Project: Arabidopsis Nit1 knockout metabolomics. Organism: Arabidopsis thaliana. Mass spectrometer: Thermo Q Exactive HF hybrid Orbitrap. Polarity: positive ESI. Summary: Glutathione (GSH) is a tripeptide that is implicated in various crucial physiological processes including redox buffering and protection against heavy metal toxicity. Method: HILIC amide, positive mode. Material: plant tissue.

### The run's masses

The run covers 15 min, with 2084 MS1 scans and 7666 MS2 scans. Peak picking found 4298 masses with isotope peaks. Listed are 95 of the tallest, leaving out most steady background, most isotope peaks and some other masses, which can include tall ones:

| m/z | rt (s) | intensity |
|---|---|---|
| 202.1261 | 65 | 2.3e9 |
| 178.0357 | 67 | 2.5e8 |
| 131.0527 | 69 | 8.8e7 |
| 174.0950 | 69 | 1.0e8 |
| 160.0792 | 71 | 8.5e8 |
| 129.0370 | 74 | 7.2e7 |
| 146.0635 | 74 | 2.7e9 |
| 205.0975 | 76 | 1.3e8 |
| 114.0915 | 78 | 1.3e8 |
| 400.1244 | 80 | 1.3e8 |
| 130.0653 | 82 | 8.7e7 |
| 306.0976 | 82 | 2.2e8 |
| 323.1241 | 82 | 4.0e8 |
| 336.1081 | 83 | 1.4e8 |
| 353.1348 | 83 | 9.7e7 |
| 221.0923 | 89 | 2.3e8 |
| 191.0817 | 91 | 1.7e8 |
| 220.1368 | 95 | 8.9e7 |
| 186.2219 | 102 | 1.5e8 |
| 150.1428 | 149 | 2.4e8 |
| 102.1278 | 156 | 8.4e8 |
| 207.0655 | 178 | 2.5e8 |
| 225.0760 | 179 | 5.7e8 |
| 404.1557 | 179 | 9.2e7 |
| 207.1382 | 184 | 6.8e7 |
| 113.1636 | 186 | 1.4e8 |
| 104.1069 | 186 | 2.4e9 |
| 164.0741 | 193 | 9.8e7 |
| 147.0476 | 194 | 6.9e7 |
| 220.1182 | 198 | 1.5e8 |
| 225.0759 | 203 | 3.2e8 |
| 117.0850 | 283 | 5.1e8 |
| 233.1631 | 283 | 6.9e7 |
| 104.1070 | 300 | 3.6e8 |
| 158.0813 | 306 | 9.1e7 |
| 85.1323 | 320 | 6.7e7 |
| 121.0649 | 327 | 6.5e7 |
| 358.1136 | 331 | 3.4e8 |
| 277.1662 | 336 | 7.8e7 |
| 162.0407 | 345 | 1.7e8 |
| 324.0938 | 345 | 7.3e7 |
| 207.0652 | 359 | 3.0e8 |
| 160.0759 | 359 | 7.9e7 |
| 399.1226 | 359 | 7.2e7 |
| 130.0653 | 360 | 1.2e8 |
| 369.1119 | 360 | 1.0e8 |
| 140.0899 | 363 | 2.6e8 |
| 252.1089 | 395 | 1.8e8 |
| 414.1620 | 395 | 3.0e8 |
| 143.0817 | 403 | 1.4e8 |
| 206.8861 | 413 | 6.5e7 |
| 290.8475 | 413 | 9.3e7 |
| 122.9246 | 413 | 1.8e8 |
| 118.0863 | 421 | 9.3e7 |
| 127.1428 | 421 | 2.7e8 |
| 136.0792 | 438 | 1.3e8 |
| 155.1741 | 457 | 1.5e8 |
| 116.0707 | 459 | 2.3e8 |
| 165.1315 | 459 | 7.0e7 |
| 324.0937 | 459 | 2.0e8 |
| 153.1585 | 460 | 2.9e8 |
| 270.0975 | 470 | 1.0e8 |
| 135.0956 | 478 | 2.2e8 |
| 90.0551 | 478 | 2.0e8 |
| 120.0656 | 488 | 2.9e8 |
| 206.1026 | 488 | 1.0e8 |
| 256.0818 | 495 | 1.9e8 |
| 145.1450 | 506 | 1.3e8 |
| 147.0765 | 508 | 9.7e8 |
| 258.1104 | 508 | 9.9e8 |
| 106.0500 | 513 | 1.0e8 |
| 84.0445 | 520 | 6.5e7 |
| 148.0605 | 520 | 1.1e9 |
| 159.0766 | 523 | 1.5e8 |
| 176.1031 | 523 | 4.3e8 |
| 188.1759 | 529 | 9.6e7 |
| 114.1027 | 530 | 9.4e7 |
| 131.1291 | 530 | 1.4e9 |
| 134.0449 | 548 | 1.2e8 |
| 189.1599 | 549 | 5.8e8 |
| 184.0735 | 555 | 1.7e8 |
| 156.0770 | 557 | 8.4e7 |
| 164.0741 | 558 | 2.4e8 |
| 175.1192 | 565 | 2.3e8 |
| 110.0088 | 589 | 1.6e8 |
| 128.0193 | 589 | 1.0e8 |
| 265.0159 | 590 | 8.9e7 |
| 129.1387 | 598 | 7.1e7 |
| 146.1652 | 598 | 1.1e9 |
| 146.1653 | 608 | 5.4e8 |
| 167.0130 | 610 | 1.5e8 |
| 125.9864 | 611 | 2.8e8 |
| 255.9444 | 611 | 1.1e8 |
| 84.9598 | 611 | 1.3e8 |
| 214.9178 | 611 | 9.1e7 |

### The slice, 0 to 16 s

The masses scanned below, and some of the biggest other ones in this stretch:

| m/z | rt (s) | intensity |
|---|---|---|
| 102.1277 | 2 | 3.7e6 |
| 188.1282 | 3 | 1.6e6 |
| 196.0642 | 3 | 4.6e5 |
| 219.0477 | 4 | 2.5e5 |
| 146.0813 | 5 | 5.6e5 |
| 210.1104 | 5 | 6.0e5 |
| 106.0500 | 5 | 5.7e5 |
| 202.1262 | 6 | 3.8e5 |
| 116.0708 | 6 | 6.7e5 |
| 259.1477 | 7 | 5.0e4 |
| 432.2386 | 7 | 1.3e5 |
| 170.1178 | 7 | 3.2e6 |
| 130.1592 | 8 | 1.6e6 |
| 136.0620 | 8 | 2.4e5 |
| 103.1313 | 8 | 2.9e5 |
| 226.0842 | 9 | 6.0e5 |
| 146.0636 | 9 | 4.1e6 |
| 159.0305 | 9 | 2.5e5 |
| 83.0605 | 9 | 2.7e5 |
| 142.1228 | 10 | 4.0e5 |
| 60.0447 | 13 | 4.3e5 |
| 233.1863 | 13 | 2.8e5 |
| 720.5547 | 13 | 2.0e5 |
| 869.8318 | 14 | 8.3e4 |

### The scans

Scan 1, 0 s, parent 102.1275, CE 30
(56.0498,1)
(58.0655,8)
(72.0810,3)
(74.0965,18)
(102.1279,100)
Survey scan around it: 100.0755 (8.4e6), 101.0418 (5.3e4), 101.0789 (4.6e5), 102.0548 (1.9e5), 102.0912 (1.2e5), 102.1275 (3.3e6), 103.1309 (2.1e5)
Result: Ion C6H16N+, likely [M+H]+ of C6H15N; structure open.
Ranked candidates for C6H15N [M+H]+: Triethylamine, CCN(CC)CC: 45%; not listed: 55%

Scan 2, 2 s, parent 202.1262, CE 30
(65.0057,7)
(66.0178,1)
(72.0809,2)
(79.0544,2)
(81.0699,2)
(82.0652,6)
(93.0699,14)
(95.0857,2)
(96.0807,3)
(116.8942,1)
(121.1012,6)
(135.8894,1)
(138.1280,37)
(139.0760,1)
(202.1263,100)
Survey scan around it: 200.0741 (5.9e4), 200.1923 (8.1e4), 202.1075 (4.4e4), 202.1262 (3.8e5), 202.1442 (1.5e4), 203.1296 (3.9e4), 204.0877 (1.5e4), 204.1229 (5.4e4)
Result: Neutral formula C10H19NOS ([M+H]+); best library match 9-methanesulfinylnonanenitrile, SMILES S(C)(=O)CCCCCCCCC#N.

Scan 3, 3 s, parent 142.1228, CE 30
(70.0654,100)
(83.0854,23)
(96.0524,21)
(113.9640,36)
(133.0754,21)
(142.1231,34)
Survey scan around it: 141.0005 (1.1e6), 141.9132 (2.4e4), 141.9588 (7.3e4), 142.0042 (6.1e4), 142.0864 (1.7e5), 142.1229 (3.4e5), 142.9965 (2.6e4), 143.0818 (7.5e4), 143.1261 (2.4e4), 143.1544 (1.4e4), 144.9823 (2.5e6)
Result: Composition C8H16NO+; not identified further.

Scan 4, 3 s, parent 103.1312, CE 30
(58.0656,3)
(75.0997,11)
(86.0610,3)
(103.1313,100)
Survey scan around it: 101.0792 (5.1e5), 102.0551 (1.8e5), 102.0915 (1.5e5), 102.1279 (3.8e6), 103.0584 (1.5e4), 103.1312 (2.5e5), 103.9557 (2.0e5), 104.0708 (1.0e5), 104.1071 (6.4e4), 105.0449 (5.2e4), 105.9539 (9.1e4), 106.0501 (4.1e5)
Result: Mass differences fit C2H4 to 75.0997. Composition C6H16N+; not identified further. What was isolated is the M+1 isotope of that ion.

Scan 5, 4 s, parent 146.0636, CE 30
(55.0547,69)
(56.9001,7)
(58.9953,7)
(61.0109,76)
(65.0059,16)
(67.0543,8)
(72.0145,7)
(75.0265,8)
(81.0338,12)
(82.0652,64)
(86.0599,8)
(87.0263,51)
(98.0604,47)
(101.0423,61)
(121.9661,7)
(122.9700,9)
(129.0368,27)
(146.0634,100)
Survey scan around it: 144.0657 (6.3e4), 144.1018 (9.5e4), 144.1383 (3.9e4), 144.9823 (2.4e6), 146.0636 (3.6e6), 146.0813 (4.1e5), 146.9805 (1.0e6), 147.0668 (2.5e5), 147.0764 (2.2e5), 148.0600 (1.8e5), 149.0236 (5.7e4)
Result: Composition C6H12NOS+; not identified further.

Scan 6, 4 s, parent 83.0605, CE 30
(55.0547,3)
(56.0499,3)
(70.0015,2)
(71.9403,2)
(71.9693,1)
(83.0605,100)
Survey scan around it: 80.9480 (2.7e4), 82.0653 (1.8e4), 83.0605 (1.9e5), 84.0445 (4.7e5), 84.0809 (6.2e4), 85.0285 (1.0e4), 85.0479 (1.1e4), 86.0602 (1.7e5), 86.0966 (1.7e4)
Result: Mass differences fit HCN to 56.0499. Ion C4H7N2+, likely [M+H]+ of C4H6N2; structure open.

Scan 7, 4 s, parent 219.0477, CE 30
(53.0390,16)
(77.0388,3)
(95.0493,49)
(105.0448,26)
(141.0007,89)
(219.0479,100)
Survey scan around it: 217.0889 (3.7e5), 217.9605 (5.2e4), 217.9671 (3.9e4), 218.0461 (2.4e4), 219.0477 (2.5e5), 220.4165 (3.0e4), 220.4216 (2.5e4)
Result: [M+H]+ of Diphenylsulfone (C12H10O2S); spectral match. O=S(=O)(c1ccccc1)c1ccccc1

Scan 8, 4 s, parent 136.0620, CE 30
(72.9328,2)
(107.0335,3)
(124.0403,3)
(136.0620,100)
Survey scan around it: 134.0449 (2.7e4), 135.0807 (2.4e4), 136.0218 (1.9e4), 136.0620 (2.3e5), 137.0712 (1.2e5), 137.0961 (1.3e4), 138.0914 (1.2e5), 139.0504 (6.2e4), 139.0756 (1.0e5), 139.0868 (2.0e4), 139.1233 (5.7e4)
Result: Composition C5H6N5+; not identified further. A better scan would help confirm this.

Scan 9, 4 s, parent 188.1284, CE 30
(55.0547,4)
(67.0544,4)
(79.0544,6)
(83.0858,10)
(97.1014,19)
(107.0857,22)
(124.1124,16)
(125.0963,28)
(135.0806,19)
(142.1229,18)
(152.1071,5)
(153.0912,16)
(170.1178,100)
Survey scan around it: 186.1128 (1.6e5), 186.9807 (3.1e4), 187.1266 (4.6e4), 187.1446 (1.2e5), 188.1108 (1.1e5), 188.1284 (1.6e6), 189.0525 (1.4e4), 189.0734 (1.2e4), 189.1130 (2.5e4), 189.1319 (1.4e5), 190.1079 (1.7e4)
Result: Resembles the [M+H]+ spectrum of Azelaic acid (O=C(O)CCCCCCCC(=O)O, m/z 189.1121); the precursor differs by +HN -O. That gives C9H17NO3 ([M+H]+). Likely change: O replaced by NH (such as acid to amide). The scaffold is a hypothesis.

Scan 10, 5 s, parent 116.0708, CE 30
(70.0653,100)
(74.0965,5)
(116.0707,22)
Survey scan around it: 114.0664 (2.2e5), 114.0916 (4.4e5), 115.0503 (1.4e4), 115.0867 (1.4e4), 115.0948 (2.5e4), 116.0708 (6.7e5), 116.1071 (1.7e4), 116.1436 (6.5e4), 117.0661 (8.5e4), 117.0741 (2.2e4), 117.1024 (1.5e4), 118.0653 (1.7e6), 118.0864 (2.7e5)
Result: Mass differences fit CH2O2 to 70.0653. Ion C5H10NO2+, likely [M+H]+ of C5H9NO2; structure open. Class: Carboxylic acids and derivatives.
Ranked candidates for C5H9NO2 [M+H]+: Proline, O=C(O)C1CCCN1: 41%; not listed: 59%

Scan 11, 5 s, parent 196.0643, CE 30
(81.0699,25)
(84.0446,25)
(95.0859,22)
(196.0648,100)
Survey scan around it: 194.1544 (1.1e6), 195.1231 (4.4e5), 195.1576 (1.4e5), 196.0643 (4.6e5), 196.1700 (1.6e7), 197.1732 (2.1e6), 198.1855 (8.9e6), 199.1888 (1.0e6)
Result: [M+H]+ of C6H13NO4S, probably MES, O=S(=O)(O)CCN1CCOCC1. A better scan would help confirm this. The spectrum may be mixed.
Ranked candidates for C6H13NO4S [M+H]+: MES, O=S(=O)(O)CCN1CCOCC1: 88%; not listed: 12%

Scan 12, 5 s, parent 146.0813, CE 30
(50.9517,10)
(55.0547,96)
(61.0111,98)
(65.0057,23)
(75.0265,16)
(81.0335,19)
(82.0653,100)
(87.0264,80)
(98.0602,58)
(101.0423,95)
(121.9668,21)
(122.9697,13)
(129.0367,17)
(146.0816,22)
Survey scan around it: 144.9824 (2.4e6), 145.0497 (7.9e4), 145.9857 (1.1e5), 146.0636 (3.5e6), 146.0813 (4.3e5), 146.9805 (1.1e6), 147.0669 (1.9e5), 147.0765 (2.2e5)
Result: Mass differences fit CH2O2 + H2O to 82.0653. [M+H]+ of C6H11NO3; a weak lead is N-Isobutyrylglycine, CC(C)C(=O)NCC(=O)O or something close to it. The spectrum may be mixed.

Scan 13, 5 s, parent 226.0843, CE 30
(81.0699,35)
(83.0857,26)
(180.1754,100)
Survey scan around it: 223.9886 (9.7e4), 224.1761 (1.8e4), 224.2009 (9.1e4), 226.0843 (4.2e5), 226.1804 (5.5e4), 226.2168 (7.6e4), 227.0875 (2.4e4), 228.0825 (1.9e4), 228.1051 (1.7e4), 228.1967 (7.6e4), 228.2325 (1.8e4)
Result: Composition C9H17KNO3+; not identified further. This ion alone may not settle the call.

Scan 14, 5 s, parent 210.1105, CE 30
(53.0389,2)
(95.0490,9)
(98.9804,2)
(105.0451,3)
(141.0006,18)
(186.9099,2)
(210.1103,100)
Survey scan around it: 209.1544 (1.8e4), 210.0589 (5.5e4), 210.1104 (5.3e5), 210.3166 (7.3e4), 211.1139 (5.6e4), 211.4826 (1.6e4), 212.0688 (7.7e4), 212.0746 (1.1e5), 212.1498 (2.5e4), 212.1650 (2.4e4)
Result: Tentative composition C9H17NNaO3+. This ion alone may not settle the call.

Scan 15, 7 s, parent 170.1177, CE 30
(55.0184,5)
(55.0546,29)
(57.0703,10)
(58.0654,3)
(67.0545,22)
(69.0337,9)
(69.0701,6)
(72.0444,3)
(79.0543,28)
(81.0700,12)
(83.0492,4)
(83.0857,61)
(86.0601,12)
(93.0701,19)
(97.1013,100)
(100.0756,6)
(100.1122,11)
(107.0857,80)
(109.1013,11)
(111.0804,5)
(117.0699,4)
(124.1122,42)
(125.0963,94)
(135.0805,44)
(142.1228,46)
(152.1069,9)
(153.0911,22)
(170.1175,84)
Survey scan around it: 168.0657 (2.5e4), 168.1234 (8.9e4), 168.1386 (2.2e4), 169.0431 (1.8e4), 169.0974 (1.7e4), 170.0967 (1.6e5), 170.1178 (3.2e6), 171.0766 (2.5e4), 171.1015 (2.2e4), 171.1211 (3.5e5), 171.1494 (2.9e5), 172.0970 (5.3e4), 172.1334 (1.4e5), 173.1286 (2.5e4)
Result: Composition C9H16NO2+; not identified further.

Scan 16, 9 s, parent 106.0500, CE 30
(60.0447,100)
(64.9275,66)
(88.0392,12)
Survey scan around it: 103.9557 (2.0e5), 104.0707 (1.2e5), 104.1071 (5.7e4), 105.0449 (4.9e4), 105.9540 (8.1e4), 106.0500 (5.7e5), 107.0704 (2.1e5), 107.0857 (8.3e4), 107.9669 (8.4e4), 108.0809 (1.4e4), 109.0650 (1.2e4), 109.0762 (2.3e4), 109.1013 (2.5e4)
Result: Ion C3H8NO3+, likely [M+H]+ of C3H7NO3; structure open.
Ranked candidates for C3H7NO3 [M+H]+: SERINE, NC(CO)C(=O)O: 41%; not listed: 59%

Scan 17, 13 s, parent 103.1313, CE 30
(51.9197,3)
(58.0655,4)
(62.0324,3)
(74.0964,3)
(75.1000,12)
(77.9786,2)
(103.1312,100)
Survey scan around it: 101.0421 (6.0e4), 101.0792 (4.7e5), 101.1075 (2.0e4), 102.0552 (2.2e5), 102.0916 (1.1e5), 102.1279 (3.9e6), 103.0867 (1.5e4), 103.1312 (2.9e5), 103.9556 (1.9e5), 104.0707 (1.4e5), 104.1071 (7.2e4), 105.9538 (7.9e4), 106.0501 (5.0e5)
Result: Mass differences fit C2H4 to 75.1000. Composition C6H16N+; not identified further. What was isolated is the M+1 isotope of that ion.

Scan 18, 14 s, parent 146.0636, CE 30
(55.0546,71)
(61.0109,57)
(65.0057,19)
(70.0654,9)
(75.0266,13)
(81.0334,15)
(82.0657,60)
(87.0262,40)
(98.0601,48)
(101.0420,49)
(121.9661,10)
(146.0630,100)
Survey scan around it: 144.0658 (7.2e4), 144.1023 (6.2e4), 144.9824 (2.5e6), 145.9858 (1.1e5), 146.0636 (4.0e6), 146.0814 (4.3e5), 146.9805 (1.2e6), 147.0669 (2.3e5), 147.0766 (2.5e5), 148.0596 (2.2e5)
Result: Mass differences fit CH3NO to 101.0420, CH4S to 98.0601. Ion C6H12NOS+, likely [M+H]+ of C6H11NOS; structure open.
Ranked candidates for C6H11NOS [M+H]+: 5-methylsulfinylpentyl nitrile, C[S+]([O-])CCCCC#N: 60%; not listed: 40%

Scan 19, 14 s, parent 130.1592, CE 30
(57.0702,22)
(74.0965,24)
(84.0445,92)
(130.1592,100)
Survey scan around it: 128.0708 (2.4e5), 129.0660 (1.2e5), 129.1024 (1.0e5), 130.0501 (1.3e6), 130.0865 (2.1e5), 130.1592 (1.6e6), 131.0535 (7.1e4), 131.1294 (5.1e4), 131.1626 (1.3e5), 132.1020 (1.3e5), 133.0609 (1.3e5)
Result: Composition C8H20N+; not identified further. The spectrum may be mixed.

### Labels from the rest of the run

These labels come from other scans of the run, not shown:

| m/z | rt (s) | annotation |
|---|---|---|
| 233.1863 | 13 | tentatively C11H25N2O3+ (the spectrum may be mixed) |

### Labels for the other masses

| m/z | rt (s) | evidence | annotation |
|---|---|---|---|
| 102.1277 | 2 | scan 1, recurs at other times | probably C6H15N [M+H]+ (perhaps background, or a peak's tail) |
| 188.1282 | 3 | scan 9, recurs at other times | probably C9H17NO3 [M+H]+ (perhaps background, or a peak's tail) |
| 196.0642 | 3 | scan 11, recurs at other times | likely MES, C6H13NO4S [M+H]+ (the spectrum may be mixed), usually a lab contaminant (perhaps background, or a peak's tail) |
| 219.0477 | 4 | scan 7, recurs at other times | putatively Diphenylsulfone, C12H10O2S [M+H]+, usually a lab contaminant (perhaps background, or a peak's tail) |
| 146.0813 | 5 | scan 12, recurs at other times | tentatively N-Isobutyrylglycine or an isomer, C6H11NO3 [M+H]+ (the spectrum may be mixed) (perhaps background, or a peak's tail) |
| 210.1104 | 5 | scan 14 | tentatively C9H17NNaO3+ |
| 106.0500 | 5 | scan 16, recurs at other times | probably C3H7NO3 [M+H]+ (perhaps background, or a peak's tail) |
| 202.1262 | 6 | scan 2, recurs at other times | putatively 9-methanesulfinylnonanenitrile, C10H19NOS [M+H]+ (perhaps background, or a peak's tail) |
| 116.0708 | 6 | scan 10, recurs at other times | probably C5H9NO2 [M+H]+ (perhaps background, or a peak's tail) |
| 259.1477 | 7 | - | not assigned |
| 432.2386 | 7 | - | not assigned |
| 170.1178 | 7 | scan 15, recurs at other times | C9H16NO2+ (perhaps background, or a peak's tail) |
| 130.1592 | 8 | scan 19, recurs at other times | probably C8H20N+ (the spectrum may be mixed) (perhaps background, or a peak's tail) |
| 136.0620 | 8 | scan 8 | probably C5H6N5+ |
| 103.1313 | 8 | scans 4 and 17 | perhaps an isotope peak of C6H16N+ |
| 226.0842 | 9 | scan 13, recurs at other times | probably C9H17KNO3+ (perhaps background, or a peak's tail) |
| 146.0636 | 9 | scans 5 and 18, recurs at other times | probably C6H11NOS [M+H]+ (perhaps background, or a peak's tail) |
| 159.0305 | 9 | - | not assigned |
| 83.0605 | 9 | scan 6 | probably C4H6N2 [M+H]+ |
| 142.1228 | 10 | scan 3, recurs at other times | C8H16NO+ (perhaps background, or a peak's tail) |
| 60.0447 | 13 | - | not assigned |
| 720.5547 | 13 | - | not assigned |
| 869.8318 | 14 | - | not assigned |